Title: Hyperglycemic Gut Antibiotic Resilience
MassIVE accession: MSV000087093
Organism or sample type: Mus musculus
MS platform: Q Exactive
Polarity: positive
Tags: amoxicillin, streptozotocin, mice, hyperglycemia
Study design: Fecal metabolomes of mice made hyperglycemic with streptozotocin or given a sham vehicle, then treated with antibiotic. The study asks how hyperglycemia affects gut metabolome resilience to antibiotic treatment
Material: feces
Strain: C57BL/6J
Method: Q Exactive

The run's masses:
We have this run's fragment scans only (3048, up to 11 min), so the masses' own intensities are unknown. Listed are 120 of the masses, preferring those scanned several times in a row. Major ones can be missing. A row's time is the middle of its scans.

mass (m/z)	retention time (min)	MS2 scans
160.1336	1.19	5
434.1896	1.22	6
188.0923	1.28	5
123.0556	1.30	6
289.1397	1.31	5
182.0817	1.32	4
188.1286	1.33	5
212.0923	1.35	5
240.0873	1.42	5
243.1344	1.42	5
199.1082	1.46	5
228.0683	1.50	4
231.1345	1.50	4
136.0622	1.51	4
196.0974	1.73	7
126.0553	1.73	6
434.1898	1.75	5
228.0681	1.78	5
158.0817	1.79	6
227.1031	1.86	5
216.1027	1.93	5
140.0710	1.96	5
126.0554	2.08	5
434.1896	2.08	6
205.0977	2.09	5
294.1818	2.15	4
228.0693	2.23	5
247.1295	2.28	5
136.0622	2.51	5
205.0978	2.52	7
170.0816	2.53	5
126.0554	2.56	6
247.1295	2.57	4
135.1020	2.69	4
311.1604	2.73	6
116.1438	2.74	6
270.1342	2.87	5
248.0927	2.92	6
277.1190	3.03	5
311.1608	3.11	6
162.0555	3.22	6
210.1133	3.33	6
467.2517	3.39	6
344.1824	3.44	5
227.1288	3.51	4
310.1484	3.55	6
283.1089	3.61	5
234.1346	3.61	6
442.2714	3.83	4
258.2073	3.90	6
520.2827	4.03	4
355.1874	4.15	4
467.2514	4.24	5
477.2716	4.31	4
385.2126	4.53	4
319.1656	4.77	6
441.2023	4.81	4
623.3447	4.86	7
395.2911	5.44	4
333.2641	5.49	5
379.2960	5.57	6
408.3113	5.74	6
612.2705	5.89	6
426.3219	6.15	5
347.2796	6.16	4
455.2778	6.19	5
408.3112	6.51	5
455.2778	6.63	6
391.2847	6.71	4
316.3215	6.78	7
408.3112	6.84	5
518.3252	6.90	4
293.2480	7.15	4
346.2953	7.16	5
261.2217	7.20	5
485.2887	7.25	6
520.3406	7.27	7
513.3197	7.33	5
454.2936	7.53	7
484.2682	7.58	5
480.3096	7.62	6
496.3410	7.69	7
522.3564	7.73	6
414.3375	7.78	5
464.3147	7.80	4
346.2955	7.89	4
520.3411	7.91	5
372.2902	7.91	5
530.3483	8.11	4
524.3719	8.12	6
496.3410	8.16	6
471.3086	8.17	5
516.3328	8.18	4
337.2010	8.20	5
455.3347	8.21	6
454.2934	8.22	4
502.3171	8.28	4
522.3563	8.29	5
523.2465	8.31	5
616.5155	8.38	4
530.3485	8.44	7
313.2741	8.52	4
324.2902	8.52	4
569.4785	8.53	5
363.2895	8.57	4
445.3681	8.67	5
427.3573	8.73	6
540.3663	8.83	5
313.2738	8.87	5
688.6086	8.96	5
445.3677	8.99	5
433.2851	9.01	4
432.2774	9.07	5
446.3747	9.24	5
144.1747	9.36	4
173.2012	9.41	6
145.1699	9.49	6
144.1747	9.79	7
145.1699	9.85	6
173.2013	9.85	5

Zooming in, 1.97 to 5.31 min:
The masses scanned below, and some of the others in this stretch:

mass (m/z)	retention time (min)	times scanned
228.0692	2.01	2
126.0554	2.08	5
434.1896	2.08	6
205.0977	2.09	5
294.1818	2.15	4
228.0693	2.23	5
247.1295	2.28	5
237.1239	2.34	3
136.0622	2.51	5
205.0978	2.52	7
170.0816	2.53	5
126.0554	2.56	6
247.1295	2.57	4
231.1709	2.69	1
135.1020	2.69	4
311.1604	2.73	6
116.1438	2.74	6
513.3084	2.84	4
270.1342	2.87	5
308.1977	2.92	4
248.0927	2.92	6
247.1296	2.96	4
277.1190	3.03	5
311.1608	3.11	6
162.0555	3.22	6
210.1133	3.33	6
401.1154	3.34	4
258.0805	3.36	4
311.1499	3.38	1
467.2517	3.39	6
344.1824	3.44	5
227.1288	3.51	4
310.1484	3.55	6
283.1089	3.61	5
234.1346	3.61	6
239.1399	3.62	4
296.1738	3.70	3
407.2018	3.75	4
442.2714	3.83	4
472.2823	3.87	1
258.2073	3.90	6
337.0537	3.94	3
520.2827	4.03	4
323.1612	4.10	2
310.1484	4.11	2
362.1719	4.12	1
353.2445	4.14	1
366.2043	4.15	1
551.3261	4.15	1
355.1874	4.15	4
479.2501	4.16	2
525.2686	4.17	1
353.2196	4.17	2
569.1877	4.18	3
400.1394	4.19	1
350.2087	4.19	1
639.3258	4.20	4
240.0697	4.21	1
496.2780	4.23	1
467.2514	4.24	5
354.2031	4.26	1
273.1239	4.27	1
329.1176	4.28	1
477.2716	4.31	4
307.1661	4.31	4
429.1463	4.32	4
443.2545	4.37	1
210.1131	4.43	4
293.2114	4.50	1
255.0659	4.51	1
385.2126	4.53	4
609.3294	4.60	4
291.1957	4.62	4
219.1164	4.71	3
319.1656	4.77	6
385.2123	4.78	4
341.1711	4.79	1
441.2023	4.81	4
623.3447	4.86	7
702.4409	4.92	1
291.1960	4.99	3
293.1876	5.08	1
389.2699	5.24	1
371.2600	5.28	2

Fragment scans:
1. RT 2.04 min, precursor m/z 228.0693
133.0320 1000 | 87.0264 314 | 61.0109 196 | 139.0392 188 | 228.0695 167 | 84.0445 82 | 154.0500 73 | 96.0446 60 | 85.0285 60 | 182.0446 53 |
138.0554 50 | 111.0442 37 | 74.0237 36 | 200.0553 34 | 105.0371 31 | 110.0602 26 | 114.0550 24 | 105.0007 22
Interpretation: Best ion formula, uncertain: C10H14NO3S+.
Annotated peaks:
m/z 61.0109 C2H5S+
m/z 84.0445 C4H6NO+
m/z 85.0285 C4H5O2+
m/z 87.0264 C4H7S+
m/z 96.0446 C5H6NO+
m/z 133.0320 C5H9O2S+ (loss of C5H5NO)
m/z 138.0554 C7H8NO2+ (loss of C3H6OS)
m/z 139.0392 C7H7O3+ (loss of C3H7NS)
m/z 154.0500 C7H8NO3+ (loss of C3H6S)
m/z 228.0695 precursor

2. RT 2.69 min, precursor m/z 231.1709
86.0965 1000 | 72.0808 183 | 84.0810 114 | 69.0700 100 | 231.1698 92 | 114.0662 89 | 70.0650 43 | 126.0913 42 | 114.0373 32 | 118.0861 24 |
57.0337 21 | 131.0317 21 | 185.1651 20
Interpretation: [M+H]+ of C11H22N2O3; a weak lead is H-Ile-Val-OH, CCC(C)C(N)C(=O)NC(C(=O)O)C(C)C or something close to it.
Annotated peaks:
m/z 69.0700 C5H9+
m/z 70.0650 C4H8N+
m/z 72.0808 C4H10N+
m/z 84.0810 C5H10N+
m/z 86.0965 C5H12N+
m/z 126.0913 C7H12NO+
m/z 231.1698 precursor

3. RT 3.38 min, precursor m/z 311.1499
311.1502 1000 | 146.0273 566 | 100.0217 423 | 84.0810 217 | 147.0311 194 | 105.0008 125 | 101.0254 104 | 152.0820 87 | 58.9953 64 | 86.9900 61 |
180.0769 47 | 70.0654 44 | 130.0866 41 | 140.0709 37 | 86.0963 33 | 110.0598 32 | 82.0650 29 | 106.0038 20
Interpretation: Small ions: 152.0820 C7H10N3O+, 140.0709 C7H10NO2+, 130.0866 C6H12NO2+, 86.0963 C5H12N+, 84.0810 C5H10N+, 82.0650 C5H8N+, 70.0654 C4H8N+. Possible markers: 84.0810 (lysine or pipecolate immonium).

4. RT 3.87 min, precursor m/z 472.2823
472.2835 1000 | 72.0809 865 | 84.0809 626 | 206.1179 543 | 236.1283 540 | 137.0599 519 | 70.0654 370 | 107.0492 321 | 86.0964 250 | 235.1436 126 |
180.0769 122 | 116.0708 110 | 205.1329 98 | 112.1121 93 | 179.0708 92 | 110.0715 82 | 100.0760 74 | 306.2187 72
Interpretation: C26H38N3O5+; most likely C26H37N3O5 as [M+H]+. No structure assigned.
Chance of each structure for C26H37N3O5 [M+H]+:
COc1cc(CCC(=O)NCCCN(CCCCN)C(=O)CCc2ccc(O)cc2)ccc1O (in silico) (0.12)
COc1cc(CCC(=O)N(CCCCN)CCCNC(=O)CCc2ccc(O)cc2)ccc1O (in silico) (0.05)
not listed (0.83)
Annotated peaks:
m/z 70.0654 C4H8N+
m/z 72.0809 C4H10N+
m/z 84.0809 C5H10N+
m/z 86.0964 C5H12N+
m/z 100.0760 C5H10NO+
m/z 107.0492 C7H7O+
m/z 110.0715 C5H8N3+
m/z 112.1121 C7H14N+
m/z 116.0708 C5H10NO2+
m/z 137.0599 C8H9O2+
m/z 179.0708 C10H11O3+
m/z 180.0769 C8H10N3O2+
m/z 205.1329 C12H17N2O+
m/z 206.1179 C12H16NO2+
m/z 235.1436 C13H19N2O2+
m/z 236.1283 C13H18NO3+
m/z 306.2187 C17H28N3O2+
m/z 472.2835 precursor

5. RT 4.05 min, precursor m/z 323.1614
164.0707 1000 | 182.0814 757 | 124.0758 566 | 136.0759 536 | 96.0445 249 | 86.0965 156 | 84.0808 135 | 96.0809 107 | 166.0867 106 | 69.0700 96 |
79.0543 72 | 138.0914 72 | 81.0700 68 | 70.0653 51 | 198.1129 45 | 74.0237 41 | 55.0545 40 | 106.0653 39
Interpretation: Ranked ion formulas (unconfirmed): C16H23N2O5+, score 0.80. Top candidate: [M+H]+ of C16H22N2O5. If C16H23N2O5+: assigned ions: 198.1129 C10H16NO3+, 182.0814 C9H12NO3+, 166.0867 C9H12NO2+, 164.0707 C9H10NO2+, 138.0914 C8H12NO+, 136.0759 C8H10NO+, 124.0758 C7H10NO+, 96.0809 C6H10N+, 96.0445 C5H6NO+, 86.0965 C5H12N+, 84.0808 C5H10N+, 81.0700 C6H9+, 79.0543 C6H7+, 74.0237 C2H4NO2+, 70.0653 C4H8N+, 69.0700 C5H9+, 55.0545 C4H7+.

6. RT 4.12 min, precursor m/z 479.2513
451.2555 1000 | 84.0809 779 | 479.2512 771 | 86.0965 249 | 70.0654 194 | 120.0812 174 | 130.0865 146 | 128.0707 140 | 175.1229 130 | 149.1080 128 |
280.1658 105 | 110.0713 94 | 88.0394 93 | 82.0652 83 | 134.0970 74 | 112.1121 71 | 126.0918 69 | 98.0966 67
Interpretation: Best ion formula, uncertain: C23H35N4O7+. The call may need more than this one scan.
Annotated peaks:
m/z 70.0654 C4H8N+
m/z 82.0652 C5H8N+
m/z 84.0809 C5H10N+
m/z 86.0965 C5H12N+
m/z 88.0394 C3H6NO2+
m/z 98.0966 C6H12N+
m/z 110.0713 C5H8N3+
m/z 112.1121 C7H14N+
m/z 120.0812 C8H10N+
m/z 126.0918 C7H12NO+
m/z 128.0707 C6H10NO2+
m/z 130.0865 C6H12NO2+
m/z 134.0970 C9H12N+
m/z 149.1080 C9H13N2+
m/z 175.1229 C11H15N2+
m/z 280.1658 C14H22N3O3+
m/z 451.2555 C22H35N4O6+ (loss of CO)
m/z 479.2512 precursor

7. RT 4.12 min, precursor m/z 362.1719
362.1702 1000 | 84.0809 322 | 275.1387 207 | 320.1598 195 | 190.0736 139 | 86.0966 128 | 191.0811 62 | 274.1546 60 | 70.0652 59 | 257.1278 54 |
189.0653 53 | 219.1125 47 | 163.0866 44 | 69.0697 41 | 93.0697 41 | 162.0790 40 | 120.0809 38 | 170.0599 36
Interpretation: Best ion formula, uncertain: C18H24N3O5+. A better scan would help confirm this.
Annotated peaks:
m/z 69.0697 C5H9+
m/z 70.0652 C4H8N+
m/z 84.0809 C5H10N+
m/z 86.0966 C5H12N+
m/z 93.0697 C7H9+
m/z 120.0809 C8H10N+
m/z 162.0790 C9H10N2O+•
m/z 163.0866 C9H11N2O+
m/z 170.0599 C11H8NO+
m/z 189.0653 C10H9N2O2+
m/z 190.0736 C10H10N2O2+•
m/z 191.0811 C10H11N2O2+
m/z 219.1125 C12H15N2O2+
m/z 257.1278 C15H17N2O2+
m/z 274.1546 C15H20N3O2+ (loss of C3H4O3)
m/z 275.1387 C15H19N2O3+ (loss of C3H5NO2)
m/z 320.1598 C16H22N3O4+ (loss of C2H2O)
m/z 362.1702 precursor

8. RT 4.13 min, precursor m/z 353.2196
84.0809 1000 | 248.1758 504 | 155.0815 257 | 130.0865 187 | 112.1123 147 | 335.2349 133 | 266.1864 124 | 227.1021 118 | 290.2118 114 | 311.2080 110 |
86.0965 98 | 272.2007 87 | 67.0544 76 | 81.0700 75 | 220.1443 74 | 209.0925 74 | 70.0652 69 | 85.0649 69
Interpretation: Best ion formula, uncertain: C17H29N4O4+.
Annotated peaks:
m/z 67.0544 C5H7+
m/z 70.0652 C4H8N+
m/z 81.0700 C6H9+
m/z 84.0809 C5H10N+
m/z 85.0649 C5H9O+
m/z 86.0965 C5H12N+
m/z 112.1123 C7H14N+
m/z 130.0865 C6H12NO2+
m/z 155.0815 C7H11N2O2+
m/z 209.0925 C10H13N2O3+
m/z 220.1443 C12H18N3O+
m/z 227.1021 C10H15N2O4+
m/z 248.1758 C14H22N3O+
m/z 266.1864 C14H24N3O2+ (loss of C3H5NO2)
m/z 311.2080 C15H27N4O3+ (loss of C2H2O)

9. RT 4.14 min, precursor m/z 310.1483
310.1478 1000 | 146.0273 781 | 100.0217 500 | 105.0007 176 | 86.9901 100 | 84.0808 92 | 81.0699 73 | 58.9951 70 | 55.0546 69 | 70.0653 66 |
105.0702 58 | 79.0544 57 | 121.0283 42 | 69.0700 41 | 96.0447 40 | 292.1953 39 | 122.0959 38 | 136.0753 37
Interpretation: Ranked ion formulas (unconfirmed): C16H24NO3S+, score 0.54. Top candidate: [M+H]+ of C16H23NO3S. If C16H24NO3S+: peaks explained: 146.0273 C5H8NO2S+, 136.0753 C8H10NO+, 122.0959 C8H12N+, 121.0283 C7H5O2+, 105.0702 C8H9+, 105.0007 C3H5O2S+, 100.0217 C4H6NS+, 96.0447 C5H6NO+, 86.9901 C3H3OS+, 84.0808 C5H10N+, 81.0699 C6H9+, 79.0544 C6H7+, 70.0653 C4H8N+, 69.0700 C5H9+, 58.9951 C2H3S+, 55.0546 C4H7+.

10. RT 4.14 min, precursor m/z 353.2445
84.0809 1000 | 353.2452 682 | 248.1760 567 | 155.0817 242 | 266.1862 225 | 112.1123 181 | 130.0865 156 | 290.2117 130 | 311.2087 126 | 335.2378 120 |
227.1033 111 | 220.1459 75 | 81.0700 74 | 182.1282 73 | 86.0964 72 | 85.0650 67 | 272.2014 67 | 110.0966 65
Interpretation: Small ions: 155.0817 C7H11N2O2+, 130.0865 C6H12NO2+, 112.1123 C7H14N+, 110.0966 C7H12N+, 86.0964 C5H12N+, 85.0650 C5H9O+, 84.0809 C5H10N+, 81.0700 C6H9+. Possible markers: 84.0809 (lysine or pipecolate immonium).

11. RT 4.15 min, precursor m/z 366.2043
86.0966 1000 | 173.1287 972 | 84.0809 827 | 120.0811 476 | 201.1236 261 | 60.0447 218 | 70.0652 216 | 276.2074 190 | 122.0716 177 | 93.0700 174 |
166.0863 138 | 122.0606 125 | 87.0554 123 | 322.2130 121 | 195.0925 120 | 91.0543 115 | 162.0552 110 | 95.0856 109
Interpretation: Best ion formula, uncertain: C18H28N3O5+.
Chance of each structure for C18H27N3O5 [M+H]+:
Ser-Leu-Phe, CC(C)CC(NC(=O)C(N)CO)C(=O)NC(Cc1ccccc1)C(=O)O (0.32)
Leu-Ser-Phe, CC(C)CC(N)C(=O)NC(CO)C(=O)NC(Cc1ccccc1)C(=O)O (0.13)
Ser-Ile-Phe, CCC(C)C(NC(=O)C(N)CO)C(=O)NC(Cc1ccccc1)C(=O)O (0.04)
not listed (0.51)
Annotated peaks:
m/z 60.0447 C2H6NO+
m/z 70.0652 C4H8N+
m/z 84.0809 C5H10N+
m/z 86.0966 C5H12N+
m/z 87.0554 C3H7N2O+
m/z 91.0543 C7H7+
m/z 93.0700 C7H9+
m/z 95.0856 C7H11+
m/z 120.0811 C8H10N+
m/z 122.0606 C7H8NO+
m/z 122.0716 C6H8N3+
m/z 162.0552 C9H8NO2+
m/z 166.0863 C9H12NO2+
m/z 173.1287 C8H17N2O2+
m/z 195.0925 C13H11N2+
m/z 201.1236 C9H17N2O3+
m/z 276.2074 C16H26N3O+ (loss of C2H2O4)
m/z 322.2130 C17H28N3O3+ (loss of CO2)

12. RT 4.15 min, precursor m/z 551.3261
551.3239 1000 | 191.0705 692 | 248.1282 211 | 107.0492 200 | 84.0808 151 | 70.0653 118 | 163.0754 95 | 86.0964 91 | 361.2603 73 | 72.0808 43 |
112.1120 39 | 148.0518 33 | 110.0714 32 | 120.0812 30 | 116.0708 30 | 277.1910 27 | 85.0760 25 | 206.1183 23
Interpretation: Small ions: 112.1120 C7H14N+, 107.0492 C7H7O+, 86.0964 C5H12N+, 84.0808 C5H10N+, 72.0808 C4H10N+, 70.0653 C4H8N+. Possible markers: 84.0808 (lysine or pipecolate immonium), 70.0653 (proline immonium).

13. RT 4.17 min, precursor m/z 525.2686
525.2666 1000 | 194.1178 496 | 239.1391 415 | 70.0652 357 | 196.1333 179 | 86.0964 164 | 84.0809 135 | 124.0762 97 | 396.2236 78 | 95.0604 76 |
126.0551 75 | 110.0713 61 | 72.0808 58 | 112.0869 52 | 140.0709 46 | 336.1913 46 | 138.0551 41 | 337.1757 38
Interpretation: Small ions: 140.0709 C7H10NO2+, 138.0551 C7H8NO2+, 126.0551 C6H8NO2+, 124.0762 C7H10NO+, 112.0869 C5H10N3+, 110.0713 C5H8N3+, 95.0604 C5H7N2+, 86.0964 C5H12N+, 84.0809 C5H10N+, 72.0808 C4H10N+, 70.0652 C4H8N+. Possible markers: 86.0964 (leucine or isoleucine immonium), 84.0809 (lysine or pipecolate immonium), 70.0652 (proline immonium).

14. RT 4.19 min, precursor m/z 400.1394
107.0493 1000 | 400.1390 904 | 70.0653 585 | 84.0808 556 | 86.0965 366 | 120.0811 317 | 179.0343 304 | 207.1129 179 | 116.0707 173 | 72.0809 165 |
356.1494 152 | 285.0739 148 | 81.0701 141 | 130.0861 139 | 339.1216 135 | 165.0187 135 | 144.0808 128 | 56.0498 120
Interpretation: Best ion formula, uncertain: C21H22NO7+.
Annotated peaks:
m/z 56.0498 C3H6N+
m/z 70.0653 C4H8N+
m/z 72.0809 C4H10N+
m/z 81.0701 C6H9+
m/z 84.0808 C5H10N+
m/z 86.0965 C5H12N+
m/z 107.0493 C7H7O+
m/z 116.0707 C5H10NO2+
m/z 120.0811 C8H10N+
m/z 130.0861 C6H12NO2+
m/z 144.0808 C10H10N+
m/z 165.0187 C8H5O4+
m/z 179.0343 C9H7O4+
m/z 356.1494 C20H22NO5+ (loss of CO2)
m/z 400.1390 precursor

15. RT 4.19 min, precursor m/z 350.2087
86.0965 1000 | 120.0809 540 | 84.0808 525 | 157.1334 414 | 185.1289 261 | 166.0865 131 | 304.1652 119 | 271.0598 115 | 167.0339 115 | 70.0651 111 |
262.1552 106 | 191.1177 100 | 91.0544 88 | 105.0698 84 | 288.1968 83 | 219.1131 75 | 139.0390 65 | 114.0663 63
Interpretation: C18H28N3O4+; most likely C18H27N3O4 as [M+H]+. No structure assigned.
Chance of each structure for C18H27N3O4 [M+H]+:
Ala-Ile-Phe, CCC(C)C(NC(=O)C(C)N)C(=O)NC(Cc1ccccc1)C(=O)O (0.08)
Leu-Ala-Phe, CC(C)CC(N)C(=O)NC(C)C(=O)NC(Cc1ccccc1)C(=O)O (0.05)
not listed (0.87)
Annotated peaks:
m/z 70.0651 C4H8N+
m/z 84.0808 C5H10N+
m/z 86.0965 C5H12N+
m/z 91.0544 C7H7+
m/z 105.0698 C8H9+
m/z 114.0663 C4H8N3O+
m/z 120.0809 C8H10N+
m/z 139.0390 C7H7O3+
m/z 157.1334 C8H17N2O+
m/z 166.0865 C9H12NO2+
m/z 167.0339 C8H7O4+
m/z 185.1289 C9H17N2O2+
m/z 191.1177 C11H15N2O+
m/z 219.1131 C12H15N2O2+
m/z 262.1552 C14H20N3O2+ (loss of C4H8O2)
m/z 304.1652 C16H22N3O3+ (loss of C2H6O)

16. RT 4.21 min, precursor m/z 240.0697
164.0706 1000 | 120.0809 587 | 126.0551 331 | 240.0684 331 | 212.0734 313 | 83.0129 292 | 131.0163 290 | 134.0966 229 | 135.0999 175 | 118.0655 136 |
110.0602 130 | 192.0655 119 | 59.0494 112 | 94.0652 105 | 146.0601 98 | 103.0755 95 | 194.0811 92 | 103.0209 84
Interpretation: Best ion formula, uncertain: C11H14NO3S+.
Chance of each structure for C11H13NO3S [M+H]+:
CSCCC1C(=O)OCc2ccc(C=O)n21 (0.10)
not listed (0.90)
Annotated peaks:
m/z 59.0494 C3H7O+
m/z 83.0129 C4H3O2+
m/z 94.0652 C6H8N+
m/z 103.0209 C4H7OS+
m/z 103.0755 C5H11O2+
m/z 110.0602 C6H8NO+
m/z 118.0655 C8H8N+
m/z 120.0809 C8H10N+
m/z 126.0551 C6H8NO2+
m/z 131.0163 C5H7O2S+
m/z 134.0966 C9H12N+
m/z 146.0601 C9H8NO+ (loss of C2H6O2S)
m/z 164.0706 C9H10NO2+ (loss of C2H4OS)
m/z 192.0655 C10H10NO3+ (loss of CH4S)
m/z 194.0811 C10H12NO3+ (loss of CH2S)
m/z 212.0734 C10H14NO2S+ (loss of CO)
m/z 240.0684 precursor

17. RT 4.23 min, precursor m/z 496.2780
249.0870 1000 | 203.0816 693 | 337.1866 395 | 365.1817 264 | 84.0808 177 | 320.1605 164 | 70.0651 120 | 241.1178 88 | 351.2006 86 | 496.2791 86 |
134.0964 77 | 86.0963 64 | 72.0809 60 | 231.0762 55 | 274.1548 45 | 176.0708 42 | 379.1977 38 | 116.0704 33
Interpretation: Best ion formula, uncertain: C23H38N5O7+. The call may need more than this one scan.
Annotated peaks:
m/z 70.0651 C4H8N+
m/z 72.0809 C4H10N+
m/z 84.0808 C5H10N+
m/z 86.0963 C5H12N+
m/z 134.0964 C9H12N+
m/z 176.0708 C10H10NO2+
m/z 203.0816 C11H11N2O2+
m/z 231.0762 C12H11N2O3+
m/z 241.1178 C11H17N2O4+
m/z 249.0870 C12H13N2O4+
m/z 274.1548 C15H20N3O2+
m/z 320.1605 C16H22N3O4+
m/z 337.1866 C16H25N4O4+
m/z 365.1817 C17H25N4O5+
m/z 496.2791 precursor

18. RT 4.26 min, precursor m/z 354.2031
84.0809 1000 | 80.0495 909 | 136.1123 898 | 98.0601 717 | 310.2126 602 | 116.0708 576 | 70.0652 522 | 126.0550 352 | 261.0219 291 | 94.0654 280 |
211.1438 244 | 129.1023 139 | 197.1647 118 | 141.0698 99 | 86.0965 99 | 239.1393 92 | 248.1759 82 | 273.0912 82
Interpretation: Best ion formula, uncertain: C17H28N3O5+. This ion alone may not settle the call.
Annotated peaks:
m/z 70.0652 C4H8N+
m/z 80.0495 C5H6N+
m/z 84.0809 C5H10N+
m/z 86.0965 C5H12N+
m/z 94.0654 C6H8N+
m/z 98.0601 C5H8NO+
m/z 116.0708 C5H10NO2+
m/z 126.0550 C6H8NO2+
m/z 129.1023 C6H13N2O+
m/z 136.1123 C9H14N+
m/z 141.0698 C11H9+
m/z 197.1647 C11H21N2O+
m/z 211.1438 C11H19N2O2+
m/z 239.1393 C12H19N2O3+
m/z 248.1759 C14H22N3O+
m/z 310.2126 C16H28N3O3+ (loss of CO2)

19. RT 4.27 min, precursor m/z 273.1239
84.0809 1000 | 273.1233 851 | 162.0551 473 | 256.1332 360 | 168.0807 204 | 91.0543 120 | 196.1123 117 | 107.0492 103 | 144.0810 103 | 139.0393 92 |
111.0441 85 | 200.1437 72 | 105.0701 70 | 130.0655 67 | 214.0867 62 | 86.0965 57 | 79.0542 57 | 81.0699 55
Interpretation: The ion is C15H17N2O3+. A better scan would help confirm this.
Annotated peaks:
m/z 79.0542 C6H7+
m/z 81.0699 C6H9+
m/z 84.0809 C5H10N+
m/z 86.0965 C5H12N+
m/z 91.0543 C7H7+
m/z 105.0701 C8H9+
m/z 107.0492 C7H7O+
m/z 111.0441 C6H7O2+
m/z 130.0655 C9H8N+
m/z 139.0393 C7H7O3+
m/z 144.0810 C10H10N+
m/z 162.0551 C9H8NO2+
m/z 168.0807 C12H10N+
m/z 196.1123 C14H14N+ (loss of CH3NO3)
m/z 214.0867 C13H12NO2+ (loss of C2H5NO)
m/z 273.1233 precursor

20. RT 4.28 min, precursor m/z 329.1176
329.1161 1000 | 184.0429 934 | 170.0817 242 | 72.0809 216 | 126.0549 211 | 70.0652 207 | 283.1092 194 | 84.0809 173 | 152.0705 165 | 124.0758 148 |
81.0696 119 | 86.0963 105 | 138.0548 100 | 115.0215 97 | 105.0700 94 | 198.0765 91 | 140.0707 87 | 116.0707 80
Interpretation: C14H21N2O5S+; most likely C14H20N2O5S as [M+H]+. No structure assigned.
Annotated peaks:
m/z 70.0652 C4H8N+
m/z 72.0809 C4H10N+
m/z 81.0696 C6H9+
m/z 84.0809 C5H10N+
m/z 86.0963 C5H12N+
m/z 105.0700 C8H9+
m/z 115.0215 C5H7OS+
m/z 116.0707 C5H10NO2+
m/z 124.0758 C7H10NO+
m/z 126.0549 C6H8NO2+
m/z 138.0548 C7H8NO2+
m/z 140.0707 C7H10NO2+
m/z 152.0705 C8H10NO2+
m/z 170.0817 C8H12NO3+
m/z 184.0429 C8H10NO2S+
m/z 198.0765 C9H12NO4+
m/z 329.1161 precursor

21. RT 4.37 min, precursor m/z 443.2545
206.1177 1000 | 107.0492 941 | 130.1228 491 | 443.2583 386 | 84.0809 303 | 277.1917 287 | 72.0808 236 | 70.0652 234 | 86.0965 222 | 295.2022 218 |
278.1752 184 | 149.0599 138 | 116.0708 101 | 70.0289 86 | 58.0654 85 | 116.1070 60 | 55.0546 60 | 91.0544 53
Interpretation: Ion C25H35N2O5+; neutral C25H34N2O5, RDBE 10; structure open.
Annotated peaks:
m/z 55.0546 C4H7+
m/z 58.0654 C3H8N+
m/z 70.0289 C3H4NO+
m/z 70.0652 C4H8N+
m/z 72.0808 C4H10N+
m/z 84.0809 C5H10N+
m/z 86.0965 C5H12N+
m/z 91.0544 C7H7+
m/z 107.0492 C7H7O+
m/z 116.0708 C5H10NO2+
m/z 116.1070 C6H14NO+
m/z 130.1228 C7H16NO+
m/z 149.0599 C9H9O2+
m/z 206.1177 C12H16NO2+
m/z 277.1917 C16H25N2O2+
m/z 278.1752 C16H24NO3+
m/z 295.2022 C16H27N2O3+
m/z 443.2583 precursor

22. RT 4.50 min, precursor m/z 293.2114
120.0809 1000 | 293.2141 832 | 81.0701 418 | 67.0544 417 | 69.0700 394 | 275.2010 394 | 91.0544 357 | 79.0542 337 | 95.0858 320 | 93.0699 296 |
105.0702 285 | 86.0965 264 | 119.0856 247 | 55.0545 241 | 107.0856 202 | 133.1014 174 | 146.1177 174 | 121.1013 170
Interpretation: Losses from the precursor: H2O to 275.2010. Small ions: 133.1014 C10H13+, 121.1013 C9H13+, 119.0856 C9H11+, 107.0856 C8H11+, 105.0702 C8H9+, 95.0858 C7H11+, 93.0699 C7H9+, 91.0544 C7H7+, 86.0965 C5H12N+, 81.0701 C6H9+, 79.0542 C6H7+, 69.0700 C5H9+, 67.0544 C5H7+, 55.0545 C4H7+. Possible markers: 91.0544 (benzyl or tropylium), 86.0965 (leucine or isoleucine immonium).

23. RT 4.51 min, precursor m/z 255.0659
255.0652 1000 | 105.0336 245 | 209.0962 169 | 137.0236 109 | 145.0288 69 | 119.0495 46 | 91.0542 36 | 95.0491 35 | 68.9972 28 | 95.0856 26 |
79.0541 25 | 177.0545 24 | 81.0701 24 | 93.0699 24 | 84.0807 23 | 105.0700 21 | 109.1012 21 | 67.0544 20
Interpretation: C15H11O4+; most likely C15H10O4 as [M+H]+. No structure assigned.
Chance of each structure for C15H10O4 [M+H]+:
7,4'-Dihydroxyflavone, O=c1cc(-c2ccc(O)cc2)oc2cc(O)ccc12 (0.10)
not listed (0.90)
Annotated peaks:
m/z 68.9972 C3HO2+
m/z 91.0542 C7H7+
m/z 105.0336 C7H5O+
m/z 119.0495 C8H7O+
m/z 137.0236 C7H5O3+
m/z 145.0288 C9H5O2+
m/z 255.0652 precursor

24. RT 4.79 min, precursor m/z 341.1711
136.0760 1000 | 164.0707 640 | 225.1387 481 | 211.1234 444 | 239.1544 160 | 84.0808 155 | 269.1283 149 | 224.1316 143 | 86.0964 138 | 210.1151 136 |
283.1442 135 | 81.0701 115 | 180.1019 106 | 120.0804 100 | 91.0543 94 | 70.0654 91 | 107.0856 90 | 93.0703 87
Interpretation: Small ions: 136.0760 C8H10NO+, 120.0804 C8H10N+, 107.0856 C8H11+, 93.0703 C7H9+, 91.0543 C7H7+, 86.0964 C5H12N+, 84.0808 C5H10N+, 81.0701 C6H9+, 70.0654 C4H8N+. Possible markers: 136.0760 (tyrosine immonium), 84.0808 (lysine or pipecolate immonium). Ranked ion formulas (unconfirmed): C16H25N2O6+, score 0.47.

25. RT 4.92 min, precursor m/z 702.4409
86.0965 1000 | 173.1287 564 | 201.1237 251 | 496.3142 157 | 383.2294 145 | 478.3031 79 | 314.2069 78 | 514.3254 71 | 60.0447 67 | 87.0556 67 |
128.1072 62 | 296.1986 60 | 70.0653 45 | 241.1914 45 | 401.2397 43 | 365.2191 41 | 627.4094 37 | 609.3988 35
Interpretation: Small ions: 173.1287 C8H17N2O2+, 128.1072 C7H14NO+, 87.0556 C3H7N2O+, 86.0965 C5H12N+, 60.0447 C2H6NO+. Possible markers: 86.0965 (leucine or isoleucine immonium).

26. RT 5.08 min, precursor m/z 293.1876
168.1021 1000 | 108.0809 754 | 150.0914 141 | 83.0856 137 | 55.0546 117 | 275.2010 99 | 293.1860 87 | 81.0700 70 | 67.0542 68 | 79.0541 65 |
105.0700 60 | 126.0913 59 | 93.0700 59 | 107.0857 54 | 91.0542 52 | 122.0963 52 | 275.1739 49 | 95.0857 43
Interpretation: Best ion formula, uncertain: C16H25N2O3+. A better scan would help confirm this.
Annotated peaks:
m/z 55.0546 C4H7+
m/z 67.0542 C5H7+
m/z 79.0541 C6H7+
m/z 81.0700 C6H9+
m/z 83.0856 C6H11+
m/z 91.0542 C7H7+
m/z 93.0700 C7H9+
m/z 95.0857 C7H11+
m/z 105.0700 C8H9+
m/z 107.0857 C8H11+
m/z 108.0809 C7H10N+
m/z 122.0963 C8H12N+
m/z 126.0913 C7H12NO+
m/z 150.0914 C9H12NO+
m/z 168.1021 C9H14NO2+
m/z 293.1860 precursor

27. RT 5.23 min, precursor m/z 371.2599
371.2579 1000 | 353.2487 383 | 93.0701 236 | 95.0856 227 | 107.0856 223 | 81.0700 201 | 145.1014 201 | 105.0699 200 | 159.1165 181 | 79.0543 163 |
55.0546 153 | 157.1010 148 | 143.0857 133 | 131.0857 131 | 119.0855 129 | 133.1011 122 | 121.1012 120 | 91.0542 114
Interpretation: Losses from the precursor: H2O to 353.2487. Small ions: 159.1165 C12H15+, 157.1010 C12H13+, 145.1014 C11H13+, 143.0857 C11H11+, 133.1011 C10H13+, 131.0857 C10H11+, 121.1012 C9H13+, 119.0855 C9H11+, 107.0856 C8H11+, 105.0699 C8H9+, 95.0856 C7H11+, 93.0701 C7H9+, 91.0542 C7H7+, 81.0700 C6H9+, 79.0543 C6H7+, 55.0546 C4H7+. Possible markers: 91.0542 (benzyl or tropylium).

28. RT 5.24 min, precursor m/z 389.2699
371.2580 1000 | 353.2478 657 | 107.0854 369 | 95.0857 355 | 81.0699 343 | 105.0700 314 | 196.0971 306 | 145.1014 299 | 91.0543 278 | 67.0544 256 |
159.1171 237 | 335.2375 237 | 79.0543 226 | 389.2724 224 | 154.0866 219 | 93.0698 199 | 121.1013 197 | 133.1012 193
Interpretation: Losses from the precursor: H2O to 371.2580, 2 H2O to 353.2478, 3 H2O to 335.2375. Small ions: 159.1171 C12H15+, 154.0866 C8H12NO2+, 145.1014 C11H13+, 133.1012 C10H13+, 121.1013 C9H13+, 107.0854 C8H11+, 105.0700 C8H9+, 95.0857 C7H11+, 93.0698 C7H9+, 91.0543 C7H7+, 81.0699 C6H9+, 79.0543 C6H7+, 67.0544 C5H7+. Possible markers: 91.0543 (benzyl or tropylium).

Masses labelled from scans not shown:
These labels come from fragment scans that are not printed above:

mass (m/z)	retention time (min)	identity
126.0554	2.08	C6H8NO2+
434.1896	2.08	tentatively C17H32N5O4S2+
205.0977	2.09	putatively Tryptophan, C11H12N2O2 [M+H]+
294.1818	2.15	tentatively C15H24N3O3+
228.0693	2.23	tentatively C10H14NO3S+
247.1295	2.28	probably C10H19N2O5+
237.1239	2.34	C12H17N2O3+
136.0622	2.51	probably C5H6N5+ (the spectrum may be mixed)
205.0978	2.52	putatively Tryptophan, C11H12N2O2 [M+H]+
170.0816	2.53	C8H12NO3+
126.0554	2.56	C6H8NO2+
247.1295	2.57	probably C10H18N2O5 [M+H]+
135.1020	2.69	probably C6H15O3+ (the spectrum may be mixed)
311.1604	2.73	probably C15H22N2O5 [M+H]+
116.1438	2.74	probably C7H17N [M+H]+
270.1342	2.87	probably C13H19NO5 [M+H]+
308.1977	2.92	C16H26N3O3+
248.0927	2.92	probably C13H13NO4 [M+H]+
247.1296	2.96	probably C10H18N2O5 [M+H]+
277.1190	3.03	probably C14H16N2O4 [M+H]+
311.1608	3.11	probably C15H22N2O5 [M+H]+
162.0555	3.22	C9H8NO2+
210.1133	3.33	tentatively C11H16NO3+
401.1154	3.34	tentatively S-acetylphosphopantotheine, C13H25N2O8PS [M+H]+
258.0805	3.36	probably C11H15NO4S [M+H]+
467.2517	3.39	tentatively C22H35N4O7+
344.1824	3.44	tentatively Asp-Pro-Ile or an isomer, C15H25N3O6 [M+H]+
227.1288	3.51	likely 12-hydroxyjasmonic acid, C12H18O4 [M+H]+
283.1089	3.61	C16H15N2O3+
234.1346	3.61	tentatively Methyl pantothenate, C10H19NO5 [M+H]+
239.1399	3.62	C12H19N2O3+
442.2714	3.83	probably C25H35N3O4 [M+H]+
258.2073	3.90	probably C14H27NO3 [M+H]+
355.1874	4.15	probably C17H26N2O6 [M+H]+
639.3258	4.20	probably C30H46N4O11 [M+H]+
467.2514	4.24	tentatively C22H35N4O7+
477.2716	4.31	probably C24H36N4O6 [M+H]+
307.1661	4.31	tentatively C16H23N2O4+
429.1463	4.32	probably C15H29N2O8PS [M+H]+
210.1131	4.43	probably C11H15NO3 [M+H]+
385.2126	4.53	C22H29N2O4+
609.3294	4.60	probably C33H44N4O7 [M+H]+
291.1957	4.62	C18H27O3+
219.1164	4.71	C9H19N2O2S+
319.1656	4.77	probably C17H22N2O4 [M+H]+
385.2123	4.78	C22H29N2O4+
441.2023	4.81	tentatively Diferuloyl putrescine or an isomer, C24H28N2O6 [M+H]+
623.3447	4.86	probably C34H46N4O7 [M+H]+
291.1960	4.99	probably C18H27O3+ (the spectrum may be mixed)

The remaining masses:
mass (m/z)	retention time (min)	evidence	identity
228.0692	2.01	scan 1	tentatively C10H14NO3S+
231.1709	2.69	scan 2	tentatively H-Ile-Val-OH or an isomer, C11H22N2O3 [M+H]+
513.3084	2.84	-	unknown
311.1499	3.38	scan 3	unknown
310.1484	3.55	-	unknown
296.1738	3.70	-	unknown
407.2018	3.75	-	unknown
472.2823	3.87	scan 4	probably C26H37N3O5 [M+H]+
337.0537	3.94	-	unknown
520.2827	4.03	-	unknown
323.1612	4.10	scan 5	unknown
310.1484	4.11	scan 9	unknown
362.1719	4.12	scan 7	tentatively C18H24N3O5+
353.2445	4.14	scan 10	unknown
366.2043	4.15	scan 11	tentatively C18H28N3O5+
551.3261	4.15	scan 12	unknown
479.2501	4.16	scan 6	tentatively C23H35N4O7+
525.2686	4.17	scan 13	unknown
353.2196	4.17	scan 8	tentatively C17H29N4O4+
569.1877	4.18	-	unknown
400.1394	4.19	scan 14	tentatively C21H22NO7+
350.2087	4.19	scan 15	probably C18H27N3O4 [M+H]+
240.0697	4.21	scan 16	tentatively C11H14NO3S+
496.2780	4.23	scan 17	tentatively C23H38N5O7+
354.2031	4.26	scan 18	tentatively C17H28N3O5+
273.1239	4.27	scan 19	probably C15H17N2O3+
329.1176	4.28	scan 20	probably C14H20N2O5S [M+H]+
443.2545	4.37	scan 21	C25H35N2O5+
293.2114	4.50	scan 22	unknown
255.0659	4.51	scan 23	probably C15H10O4 [M+H]+
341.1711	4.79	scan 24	unknown
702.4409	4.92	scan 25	unknown
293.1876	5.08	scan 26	tentatively C16H25N2O3+
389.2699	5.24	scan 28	unknown
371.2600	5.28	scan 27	unknown